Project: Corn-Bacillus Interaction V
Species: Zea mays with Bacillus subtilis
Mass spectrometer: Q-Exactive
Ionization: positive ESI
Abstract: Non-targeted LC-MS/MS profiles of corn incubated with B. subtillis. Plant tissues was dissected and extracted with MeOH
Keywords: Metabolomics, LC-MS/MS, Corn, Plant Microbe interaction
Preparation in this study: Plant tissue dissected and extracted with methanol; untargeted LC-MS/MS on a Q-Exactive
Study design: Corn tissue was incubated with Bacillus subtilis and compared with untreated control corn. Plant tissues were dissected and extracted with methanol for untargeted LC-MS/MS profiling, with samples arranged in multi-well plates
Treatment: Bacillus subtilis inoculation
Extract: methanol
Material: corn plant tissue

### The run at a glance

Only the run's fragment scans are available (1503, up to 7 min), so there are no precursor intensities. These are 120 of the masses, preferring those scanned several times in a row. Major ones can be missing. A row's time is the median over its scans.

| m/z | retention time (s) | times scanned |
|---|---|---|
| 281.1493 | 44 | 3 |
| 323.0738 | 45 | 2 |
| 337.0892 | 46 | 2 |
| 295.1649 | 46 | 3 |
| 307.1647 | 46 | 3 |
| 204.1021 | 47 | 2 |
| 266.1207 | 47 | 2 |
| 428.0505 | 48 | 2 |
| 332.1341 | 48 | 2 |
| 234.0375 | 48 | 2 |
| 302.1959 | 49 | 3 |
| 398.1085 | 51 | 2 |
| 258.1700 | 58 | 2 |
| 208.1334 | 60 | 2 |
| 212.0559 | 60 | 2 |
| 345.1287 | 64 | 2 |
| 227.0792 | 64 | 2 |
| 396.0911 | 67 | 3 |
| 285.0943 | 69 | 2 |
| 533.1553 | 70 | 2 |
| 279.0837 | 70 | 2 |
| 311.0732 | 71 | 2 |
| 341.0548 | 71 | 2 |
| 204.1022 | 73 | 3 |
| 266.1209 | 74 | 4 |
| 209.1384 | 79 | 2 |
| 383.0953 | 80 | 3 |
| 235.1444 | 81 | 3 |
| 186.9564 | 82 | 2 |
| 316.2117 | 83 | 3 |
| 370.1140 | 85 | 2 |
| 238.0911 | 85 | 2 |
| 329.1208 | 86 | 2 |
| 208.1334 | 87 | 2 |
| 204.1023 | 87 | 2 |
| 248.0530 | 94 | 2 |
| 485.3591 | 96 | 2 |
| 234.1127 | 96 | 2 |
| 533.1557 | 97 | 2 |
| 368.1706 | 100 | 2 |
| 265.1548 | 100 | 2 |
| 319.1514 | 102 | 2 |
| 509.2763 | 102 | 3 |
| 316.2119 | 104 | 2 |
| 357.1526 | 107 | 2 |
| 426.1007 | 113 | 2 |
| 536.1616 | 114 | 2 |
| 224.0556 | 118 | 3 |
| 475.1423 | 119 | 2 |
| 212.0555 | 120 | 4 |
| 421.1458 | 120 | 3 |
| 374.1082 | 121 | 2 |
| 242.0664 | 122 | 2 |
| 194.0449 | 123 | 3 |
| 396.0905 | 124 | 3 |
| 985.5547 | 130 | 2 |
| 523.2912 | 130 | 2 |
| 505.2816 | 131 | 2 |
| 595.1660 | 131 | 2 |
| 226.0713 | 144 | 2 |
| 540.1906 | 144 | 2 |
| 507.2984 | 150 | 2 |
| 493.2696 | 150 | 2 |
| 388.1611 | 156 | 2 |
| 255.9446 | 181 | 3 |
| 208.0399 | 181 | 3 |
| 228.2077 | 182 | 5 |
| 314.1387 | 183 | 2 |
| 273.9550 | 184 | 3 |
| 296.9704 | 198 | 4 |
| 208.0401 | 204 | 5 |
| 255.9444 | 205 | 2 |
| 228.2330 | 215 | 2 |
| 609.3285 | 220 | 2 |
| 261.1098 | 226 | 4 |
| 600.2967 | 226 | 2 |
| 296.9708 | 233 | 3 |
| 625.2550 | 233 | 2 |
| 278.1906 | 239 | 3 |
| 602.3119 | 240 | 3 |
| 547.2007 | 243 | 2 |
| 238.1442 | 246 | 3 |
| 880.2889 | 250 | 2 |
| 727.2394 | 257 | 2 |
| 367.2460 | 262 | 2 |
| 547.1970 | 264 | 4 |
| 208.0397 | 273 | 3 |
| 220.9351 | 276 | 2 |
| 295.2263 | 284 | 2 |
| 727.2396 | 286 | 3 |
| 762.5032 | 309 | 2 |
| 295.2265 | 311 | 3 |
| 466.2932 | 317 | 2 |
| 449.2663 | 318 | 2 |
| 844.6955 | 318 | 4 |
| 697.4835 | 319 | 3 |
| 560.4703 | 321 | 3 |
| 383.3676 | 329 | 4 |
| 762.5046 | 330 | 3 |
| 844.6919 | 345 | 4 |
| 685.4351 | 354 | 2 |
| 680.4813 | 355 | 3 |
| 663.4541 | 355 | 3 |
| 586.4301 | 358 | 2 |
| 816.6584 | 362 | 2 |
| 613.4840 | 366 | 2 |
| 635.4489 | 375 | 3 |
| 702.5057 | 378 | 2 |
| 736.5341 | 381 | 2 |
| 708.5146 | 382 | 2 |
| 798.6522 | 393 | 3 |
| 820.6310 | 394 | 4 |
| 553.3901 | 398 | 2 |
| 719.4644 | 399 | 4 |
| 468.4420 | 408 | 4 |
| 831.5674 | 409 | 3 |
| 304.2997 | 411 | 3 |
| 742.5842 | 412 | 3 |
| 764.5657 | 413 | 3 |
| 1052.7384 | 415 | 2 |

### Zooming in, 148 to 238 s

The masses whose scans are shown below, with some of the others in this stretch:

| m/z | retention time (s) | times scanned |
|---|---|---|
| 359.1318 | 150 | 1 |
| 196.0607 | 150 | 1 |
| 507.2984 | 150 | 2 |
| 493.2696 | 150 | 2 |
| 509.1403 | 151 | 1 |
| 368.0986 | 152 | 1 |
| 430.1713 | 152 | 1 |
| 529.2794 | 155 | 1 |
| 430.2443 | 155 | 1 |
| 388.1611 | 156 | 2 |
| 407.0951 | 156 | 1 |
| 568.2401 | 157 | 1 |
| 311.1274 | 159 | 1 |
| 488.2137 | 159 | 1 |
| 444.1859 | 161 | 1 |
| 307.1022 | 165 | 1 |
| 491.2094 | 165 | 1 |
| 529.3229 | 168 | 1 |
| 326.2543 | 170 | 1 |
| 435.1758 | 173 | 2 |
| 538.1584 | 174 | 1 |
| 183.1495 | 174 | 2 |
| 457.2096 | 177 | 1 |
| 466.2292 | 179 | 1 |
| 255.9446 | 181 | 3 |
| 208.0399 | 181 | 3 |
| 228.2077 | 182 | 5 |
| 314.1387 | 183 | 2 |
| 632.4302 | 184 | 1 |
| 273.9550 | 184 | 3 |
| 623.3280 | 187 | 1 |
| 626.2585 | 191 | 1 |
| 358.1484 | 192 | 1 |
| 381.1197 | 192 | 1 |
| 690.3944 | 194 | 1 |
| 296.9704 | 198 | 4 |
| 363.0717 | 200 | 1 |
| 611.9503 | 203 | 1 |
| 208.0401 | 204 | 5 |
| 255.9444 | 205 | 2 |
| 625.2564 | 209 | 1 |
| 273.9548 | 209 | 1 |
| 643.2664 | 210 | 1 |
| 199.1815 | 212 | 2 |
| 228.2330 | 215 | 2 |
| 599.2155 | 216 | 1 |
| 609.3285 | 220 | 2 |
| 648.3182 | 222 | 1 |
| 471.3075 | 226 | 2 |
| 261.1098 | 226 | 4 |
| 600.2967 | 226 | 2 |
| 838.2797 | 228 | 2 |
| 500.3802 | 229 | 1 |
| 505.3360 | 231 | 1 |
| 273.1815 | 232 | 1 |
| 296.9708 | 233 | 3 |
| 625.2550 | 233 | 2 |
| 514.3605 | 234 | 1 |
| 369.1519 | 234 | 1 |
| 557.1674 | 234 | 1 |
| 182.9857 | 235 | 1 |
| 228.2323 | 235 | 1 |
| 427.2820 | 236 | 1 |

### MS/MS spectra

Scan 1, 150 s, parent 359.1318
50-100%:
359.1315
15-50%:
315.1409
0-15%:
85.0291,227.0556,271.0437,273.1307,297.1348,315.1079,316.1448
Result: C14H24NaO9+; most likely C14H24O9 as [M+Na]+. No structure assigned. Likely class: Fatty Acyls.
Peaks:
- 359.1315 precursor
- 315.1409 C13H24NaO7+ (CO2 lost)
- 273.1307 C11H22NaO6+ (C3H2O3 lost)
- 271.0437 C9H12NaO8+ (C5H12O lost)
- 85.0291 C4H5O2+

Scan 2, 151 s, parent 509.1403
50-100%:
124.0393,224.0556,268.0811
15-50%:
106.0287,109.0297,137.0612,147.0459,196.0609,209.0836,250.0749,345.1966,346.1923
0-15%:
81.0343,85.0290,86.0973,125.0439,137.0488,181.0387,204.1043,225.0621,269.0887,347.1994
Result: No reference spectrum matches. Formula: undetermined. Small ions: 86.0973 C5H12N+, 85.0290 C4H5O2+, 81.0343 C5H5O+.

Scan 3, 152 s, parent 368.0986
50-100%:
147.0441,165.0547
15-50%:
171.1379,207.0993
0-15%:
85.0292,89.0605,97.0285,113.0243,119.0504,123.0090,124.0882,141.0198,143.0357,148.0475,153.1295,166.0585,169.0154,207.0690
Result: C16H18NO9+; most likely C16H14O9 as [M+NH4]+. No structure assigned.
Peaks:
- 165.0547 C9H9O3+
- 147.0441 C9H7O2+
- 113.0243 C5H5O3+
- 97.0285 C5H5O2+
- 89.0605 C4H9O2+

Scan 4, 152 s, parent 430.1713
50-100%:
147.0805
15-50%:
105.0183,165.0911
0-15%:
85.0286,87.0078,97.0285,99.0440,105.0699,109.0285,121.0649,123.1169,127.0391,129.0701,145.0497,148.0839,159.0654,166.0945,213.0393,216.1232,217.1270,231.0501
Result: C19H28NO10+; most likely C19H24O10 as [M+NH4]+. No structure assigned.
Peaks:
- 231.0501 C9H11O7+
- 216.1232 C10H18NO4+
- 165.0911 C10H13O2+
- 147.0805 C10H11O+
- 145.0497 C6H9O4+
- 127.0391 C6H7O3+
- 109.0285 C6H5O2+
- 105.0183 C3H5O4+
- 97.0285 C5H5O2+
- 87.0078 C3H3O3+
- 85.0286 C4H5O2+

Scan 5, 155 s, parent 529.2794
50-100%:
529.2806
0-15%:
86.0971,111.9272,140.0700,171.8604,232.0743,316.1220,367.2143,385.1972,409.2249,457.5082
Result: C29H38N4NaO4+; most likely C29H38N4O4 as [M+Na]+. No structure assigned. This ion alone may not settle the call.
Peaks:
- 529.2806 precursor
- 385.1972 C19H28N3NaO4+•
- 316.1220 C20H16N2O2+•
- 140.0700 C7H10NO2+
- 86.0971 C5H12N+

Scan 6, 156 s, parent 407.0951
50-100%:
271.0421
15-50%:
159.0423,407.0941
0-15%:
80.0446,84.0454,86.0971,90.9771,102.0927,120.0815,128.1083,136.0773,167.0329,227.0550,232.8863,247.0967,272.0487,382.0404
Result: C17H20NaO10+; most likely C17H20O10 as [M+Na]+. No structure assigned. Likely class: Organooxygen compounds.
Peaks:
- 407.0941 precursor
- 271.0421 C9H12NaO8+
- 247.0967 C14H15O4+
- 227.0550 C10H11O6+
- 159.0423 C8H8NaO2+

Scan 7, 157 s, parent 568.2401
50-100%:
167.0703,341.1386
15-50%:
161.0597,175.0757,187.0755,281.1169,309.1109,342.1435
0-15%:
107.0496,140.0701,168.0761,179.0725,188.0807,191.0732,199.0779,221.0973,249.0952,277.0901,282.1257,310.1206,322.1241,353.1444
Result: C27H38NO12+; most likely C27H34O12 as [M+NH4]+. No structure assigned.
Peaks:
- 353.1444 C14H25O10+
- 341.1386 C20H21O5+
- 310.1206 C19H18O4+•
- 309.1109 C19H17O4+
- 281.1169 C18H17O3+
- 221.0973 C16H13O+
- 187.0755 C12H11O2+
- 175.0757 C11H11O2+
- 167.0703 C9H11O3+
- 161.0597 C10H9O2+
- 107.0496 C7H7O+
Ranked candidates for C27H34O12 [M+NH4]+:
- 0.13 COc1cc(C2Oc3c(OC)cc(C=CCOC4OC(CO)C(O)C(O)C4O)cc3C2CO)cc(OC)c1O (in silico)
- 0.07 Scorzonoside, COc1cc(C2Oc3c(OC)cc(C=CCO)cc3C2CO)cc(OC)c1OC1OC(CO)C(O)C(O)C1O
- 0.80 none of these

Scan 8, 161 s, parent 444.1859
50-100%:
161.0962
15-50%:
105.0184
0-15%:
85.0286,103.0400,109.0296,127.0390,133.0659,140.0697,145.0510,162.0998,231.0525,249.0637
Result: C20H30NO10+; most likely C20H26O10 as [M+NH4]+. No structure assigned.
Peaks:
- 161.0962 C11H13O+
- 127.0390 C6H7O3+
- 105.0184 C3H5O4+
- 103.0400 C4H7O3+
- 85.0286 C4H5O2+

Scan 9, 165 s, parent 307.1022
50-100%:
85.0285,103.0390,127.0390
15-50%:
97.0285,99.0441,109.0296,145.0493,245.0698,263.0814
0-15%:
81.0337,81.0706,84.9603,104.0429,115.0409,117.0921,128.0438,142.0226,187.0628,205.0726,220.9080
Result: Composition C12H19O9+; not identified further.
Peaks:
- 145.0493 C6H9O4+
- 127.0390 C6H7O3+
- 103.0390 C4H7O3+
- 99.0441 C5H7O2+
- 97.0285 C5H5O2+
- 85.0285 C4H5O2+
- 81.0337 C5H5O+

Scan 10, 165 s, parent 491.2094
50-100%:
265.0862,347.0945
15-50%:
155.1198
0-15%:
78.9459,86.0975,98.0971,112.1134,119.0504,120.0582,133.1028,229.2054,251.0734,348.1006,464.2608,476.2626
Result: [M+Na]+ of C20H36O12; a weak lead is Nonioside C, CCCCCCCC(=O)OC1OC(COC2OC(CO)C(O)C(O)C2O)C(O)C(O)C1O or something close to it.
Peaks:
- 347.0945 C12H20NaO10+
- 265.0862 C17H13O3+
- 251.0734 C7H16NaO8+

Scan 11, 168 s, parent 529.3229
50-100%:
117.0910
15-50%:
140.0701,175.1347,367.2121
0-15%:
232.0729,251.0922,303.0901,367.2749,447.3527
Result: Composition C24H49O12+; not identified further. This ion alone may not settle the call.
Peaks:
- 251.0922 C13H15O5+
- 117.0910 C6H13O2+

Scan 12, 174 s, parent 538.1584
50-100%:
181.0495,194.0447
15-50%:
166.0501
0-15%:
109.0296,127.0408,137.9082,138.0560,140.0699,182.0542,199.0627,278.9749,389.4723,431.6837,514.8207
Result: C24H28NO13+; most likely C24H27NO13 as [M+H]+. No structure assigned.
Peaks:
- 194.0447 C9H8NO4+
- 181.0495 C9H9O4+
- 166.0501 C8H8NO3+
- 138.0560 C7H8NO2+

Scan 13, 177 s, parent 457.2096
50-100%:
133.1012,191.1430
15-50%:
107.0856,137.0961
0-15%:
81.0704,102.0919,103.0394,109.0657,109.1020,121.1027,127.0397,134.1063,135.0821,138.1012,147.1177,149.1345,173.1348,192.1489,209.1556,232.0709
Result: Composition C22H33O10+; not identified further.
Peaks:
- 191.1430 C13H19O+
- 137.0961 C9H13O+
- 133.1012 C10H13+
- 109.1020 C8H13+
- 107.0856 C8H11+
- 103.0394 C4H7O3+

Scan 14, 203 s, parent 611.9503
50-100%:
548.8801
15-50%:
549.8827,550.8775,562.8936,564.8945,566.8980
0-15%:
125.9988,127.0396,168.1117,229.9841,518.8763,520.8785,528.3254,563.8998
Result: Reads as inorganic or metal-containing ion.

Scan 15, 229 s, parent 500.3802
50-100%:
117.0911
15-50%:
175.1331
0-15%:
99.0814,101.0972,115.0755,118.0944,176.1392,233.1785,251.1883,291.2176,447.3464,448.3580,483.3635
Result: Likely PPG (8), CC(O)COC(C)COC(C)COC(C)COC(C)COC(C)COC(C)COC(C)CO (C24H50O9, [M+NH4]+).
Peaks:
- 233.1785 C15H23NO+•
- 175.1331 C9H19O3+
- 117.0911 C6H13O2+
- 115.0755 C6H11O2+
Ranked candidates for C24H50O9 [M+NH4]+:
- 0.76 PPG (8), CC(O)COC(C)COC(C)COC(C)COC(C)COC(C)COC(C)COC(C)CO
- 0.05 OCCCOCCCOCCCOCCCOCCCOCCCOCCCOCCCO
- 0.04 CC(O)COC(C)COC(C)COC(C)COCC(C)OCC(C)OCC(C)OCC(C)O
- 0.15 none of these

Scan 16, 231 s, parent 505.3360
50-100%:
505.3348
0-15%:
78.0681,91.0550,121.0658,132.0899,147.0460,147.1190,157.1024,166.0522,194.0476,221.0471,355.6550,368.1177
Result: Comes out with scan 15, and together they fit one molecule, C24H50O9, as [M+NH4]+ there and [M+Na]+ here. The ion is then C24H50NaO9+.

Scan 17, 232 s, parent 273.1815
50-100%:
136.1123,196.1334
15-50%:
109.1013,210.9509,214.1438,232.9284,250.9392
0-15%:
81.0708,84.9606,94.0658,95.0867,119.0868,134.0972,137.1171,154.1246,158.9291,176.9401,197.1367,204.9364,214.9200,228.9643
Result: C13H25N2O4+; most likely C13H21NO4 as [M+NH4]+. No structure assigned.
Peaks:
- 214.1438 C11H20NO3+ (C2H5NO lost)
- 196.1334 C11H18NO2+ (C2H7NO2 lost)
- 136.1123 C9H14N+
- 109.1013 C8H13+

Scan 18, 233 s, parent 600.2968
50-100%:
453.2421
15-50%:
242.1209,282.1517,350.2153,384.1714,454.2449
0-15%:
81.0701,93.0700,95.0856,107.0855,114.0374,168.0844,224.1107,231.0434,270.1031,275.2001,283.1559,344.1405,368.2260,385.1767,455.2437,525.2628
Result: Tentative composition C28H46N3O9S+. This ion alone may not settle the call.
Peaks:
- 525.2628 C26H41N2O7S+ (C2H5NO2 lost)
- 453.2421 C23H37N2O5S+
- 384.1714 C18H28N2O5S+•
- 368.2260 C20H34NO3S+
- 350.2153 C20H32NO2S+
- 282.1517 C15H24NO2S+
- 275.2001 C18H27O2+
- 270.1031 C18H12N3+
- 242.1209 C12H20NO2S+
- 224.1107 C12H18NOS+
- 168.0844 C9H14NS+
- 114.0374 C5H8NS+
- 107.0855 C8H11+
- 95.0856 C7H11+
- 93.0700 C7H9+
- 81.0701 C6H9+

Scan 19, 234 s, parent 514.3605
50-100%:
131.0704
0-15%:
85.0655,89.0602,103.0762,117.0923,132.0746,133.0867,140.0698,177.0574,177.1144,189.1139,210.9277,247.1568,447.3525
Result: Tentative composition C24H52NO10+.
Peaks:
- 133.0867 C6H13O3+
- 131.0704 C6H11O3+
- 103.0762 C5H11O2+
Ranked candidates for C24H48O10 [M+NH4]+:
- 0.11 CCCCCCOCCOCCOCCOCCOCCOCCOCCOCCC(=O)OC
- 0.89 none of these

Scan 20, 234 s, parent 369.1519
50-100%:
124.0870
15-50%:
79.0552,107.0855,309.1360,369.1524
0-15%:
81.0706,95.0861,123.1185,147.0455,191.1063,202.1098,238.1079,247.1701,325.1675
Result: Composition C16H26NaO8+; not identified further. This scan alone may not settle the call.

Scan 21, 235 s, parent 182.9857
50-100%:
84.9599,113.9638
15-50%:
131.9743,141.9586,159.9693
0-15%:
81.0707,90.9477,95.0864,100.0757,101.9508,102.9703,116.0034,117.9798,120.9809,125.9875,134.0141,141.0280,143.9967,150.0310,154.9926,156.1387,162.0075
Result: Reads as inorganic or metal-containing ion.

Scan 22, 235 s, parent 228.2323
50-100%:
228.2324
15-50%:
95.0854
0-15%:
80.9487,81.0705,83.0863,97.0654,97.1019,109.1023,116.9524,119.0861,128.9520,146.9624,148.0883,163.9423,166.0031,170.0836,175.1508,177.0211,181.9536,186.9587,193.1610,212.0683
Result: Composition C14H30NO+; not identified further. This scan alone may not settle the call.

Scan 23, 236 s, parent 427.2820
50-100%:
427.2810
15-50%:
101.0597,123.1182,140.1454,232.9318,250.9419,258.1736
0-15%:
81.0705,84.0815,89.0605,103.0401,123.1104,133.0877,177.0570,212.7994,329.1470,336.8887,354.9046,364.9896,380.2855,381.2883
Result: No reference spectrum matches. Formula: undetermined. Small ions: 89.0605 C4H9O2+, 84.0815 C5H10N+, 81.0705 C6H9+.

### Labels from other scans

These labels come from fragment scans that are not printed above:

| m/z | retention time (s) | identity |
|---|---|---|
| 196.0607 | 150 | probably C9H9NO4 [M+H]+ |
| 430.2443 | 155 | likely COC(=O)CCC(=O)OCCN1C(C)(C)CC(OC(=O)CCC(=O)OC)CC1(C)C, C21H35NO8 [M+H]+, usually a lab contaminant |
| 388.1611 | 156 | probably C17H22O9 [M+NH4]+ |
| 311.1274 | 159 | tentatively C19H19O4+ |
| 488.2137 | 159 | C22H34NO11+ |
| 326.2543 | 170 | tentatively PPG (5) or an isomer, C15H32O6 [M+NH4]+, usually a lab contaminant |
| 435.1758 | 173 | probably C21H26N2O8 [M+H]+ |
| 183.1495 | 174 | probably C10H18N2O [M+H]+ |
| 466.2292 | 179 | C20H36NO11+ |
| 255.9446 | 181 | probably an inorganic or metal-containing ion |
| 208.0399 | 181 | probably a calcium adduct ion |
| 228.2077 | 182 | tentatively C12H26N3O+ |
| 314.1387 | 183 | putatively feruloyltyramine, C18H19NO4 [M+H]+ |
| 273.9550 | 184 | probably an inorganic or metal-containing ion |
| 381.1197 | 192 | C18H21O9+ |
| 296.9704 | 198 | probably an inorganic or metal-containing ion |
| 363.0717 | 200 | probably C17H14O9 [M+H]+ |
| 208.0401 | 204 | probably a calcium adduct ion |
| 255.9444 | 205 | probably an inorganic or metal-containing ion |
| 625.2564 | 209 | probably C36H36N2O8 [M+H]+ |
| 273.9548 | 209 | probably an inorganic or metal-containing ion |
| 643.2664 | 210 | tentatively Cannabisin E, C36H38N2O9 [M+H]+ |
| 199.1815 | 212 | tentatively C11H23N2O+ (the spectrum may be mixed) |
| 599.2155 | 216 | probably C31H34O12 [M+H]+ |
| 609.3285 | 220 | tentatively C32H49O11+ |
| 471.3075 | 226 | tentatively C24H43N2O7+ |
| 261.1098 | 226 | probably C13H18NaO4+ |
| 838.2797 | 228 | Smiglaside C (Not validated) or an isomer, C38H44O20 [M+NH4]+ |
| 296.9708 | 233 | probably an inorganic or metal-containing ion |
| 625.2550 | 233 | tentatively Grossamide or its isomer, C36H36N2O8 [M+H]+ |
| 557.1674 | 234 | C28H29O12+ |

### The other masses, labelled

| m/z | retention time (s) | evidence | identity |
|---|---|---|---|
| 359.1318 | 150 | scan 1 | probably C14H24O9 [M+Na]+ |
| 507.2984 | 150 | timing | probably [M+H]+ of the molecule that gives 529.2794 (C29H38N4O4) |
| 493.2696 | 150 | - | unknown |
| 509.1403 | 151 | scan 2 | unknown |
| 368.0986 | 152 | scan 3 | probably C16H14O9 [M+NH4]+ |
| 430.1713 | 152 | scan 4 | probably C19H24O10 [M+NH4]+ |
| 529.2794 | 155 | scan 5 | probably C29H38N4O4 [M+Na]+ |
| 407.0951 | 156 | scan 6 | probably C17H20O10 [M+Na]+ |
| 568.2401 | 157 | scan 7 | probably C27H34O12 [M+NH4]+ |
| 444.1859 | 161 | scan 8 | probably C20H26O10 [M+NH4]+ |
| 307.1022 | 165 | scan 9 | C12H19O9+ |
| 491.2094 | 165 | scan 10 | tentatively Nonioside C or an isomer, C20H36O12 [M+Na]+ |
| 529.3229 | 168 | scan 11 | probably C24H49O12+ |
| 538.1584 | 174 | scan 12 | probably C24H27NO13 [M+H]+ |
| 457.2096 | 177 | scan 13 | C22H33O10+ |
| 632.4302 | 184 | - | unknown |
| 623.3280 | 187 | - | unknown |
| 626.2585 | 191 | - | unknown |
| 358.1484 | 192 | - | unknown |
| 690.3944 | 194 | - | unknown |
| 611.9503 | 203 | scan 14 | probably an inorganic or metal-containing ion |
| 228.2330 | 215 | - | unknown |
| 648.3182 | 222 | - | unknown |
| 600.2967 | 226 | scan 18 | tentatively C28H46N3O9S+ |
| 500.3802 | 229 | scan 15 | likely PPG (8), C24H50O9 [M+NH4]+, usually a lab contaminant |
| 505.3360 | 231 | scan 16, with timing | probably [M+Na]+ of the molecule that gives 500.3802 (likely PPG (8)), usually a lab contaminant |
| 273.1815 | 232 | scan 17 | probably C13H21NO4 [M+NH4]+ |
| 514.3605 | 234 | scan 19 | tentatively C24H52NO10+ |
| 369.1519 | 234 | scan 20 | probably C16H26NaO8+ |
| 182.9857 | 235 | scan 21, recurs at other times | probably an inorganic or metal-containing ion (perhaps background, or a peak's tail) |
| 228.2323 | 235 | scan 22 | probably C14H30NO+ |
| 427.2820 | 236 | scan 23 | unknown |

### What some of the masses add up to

- At 155 s, 2 masses probably come from one molecule, C29H38N4O4: 529.2794 [M+Na]+ and 507.2984 [M+H]+.
- At 229 s, 2 masses probably come from one molecule, likely PPG (8) (C24H50O9), usually a lab contaminant: 500.3802 [M+NH4]+ and 505.3360 [M+Na]+.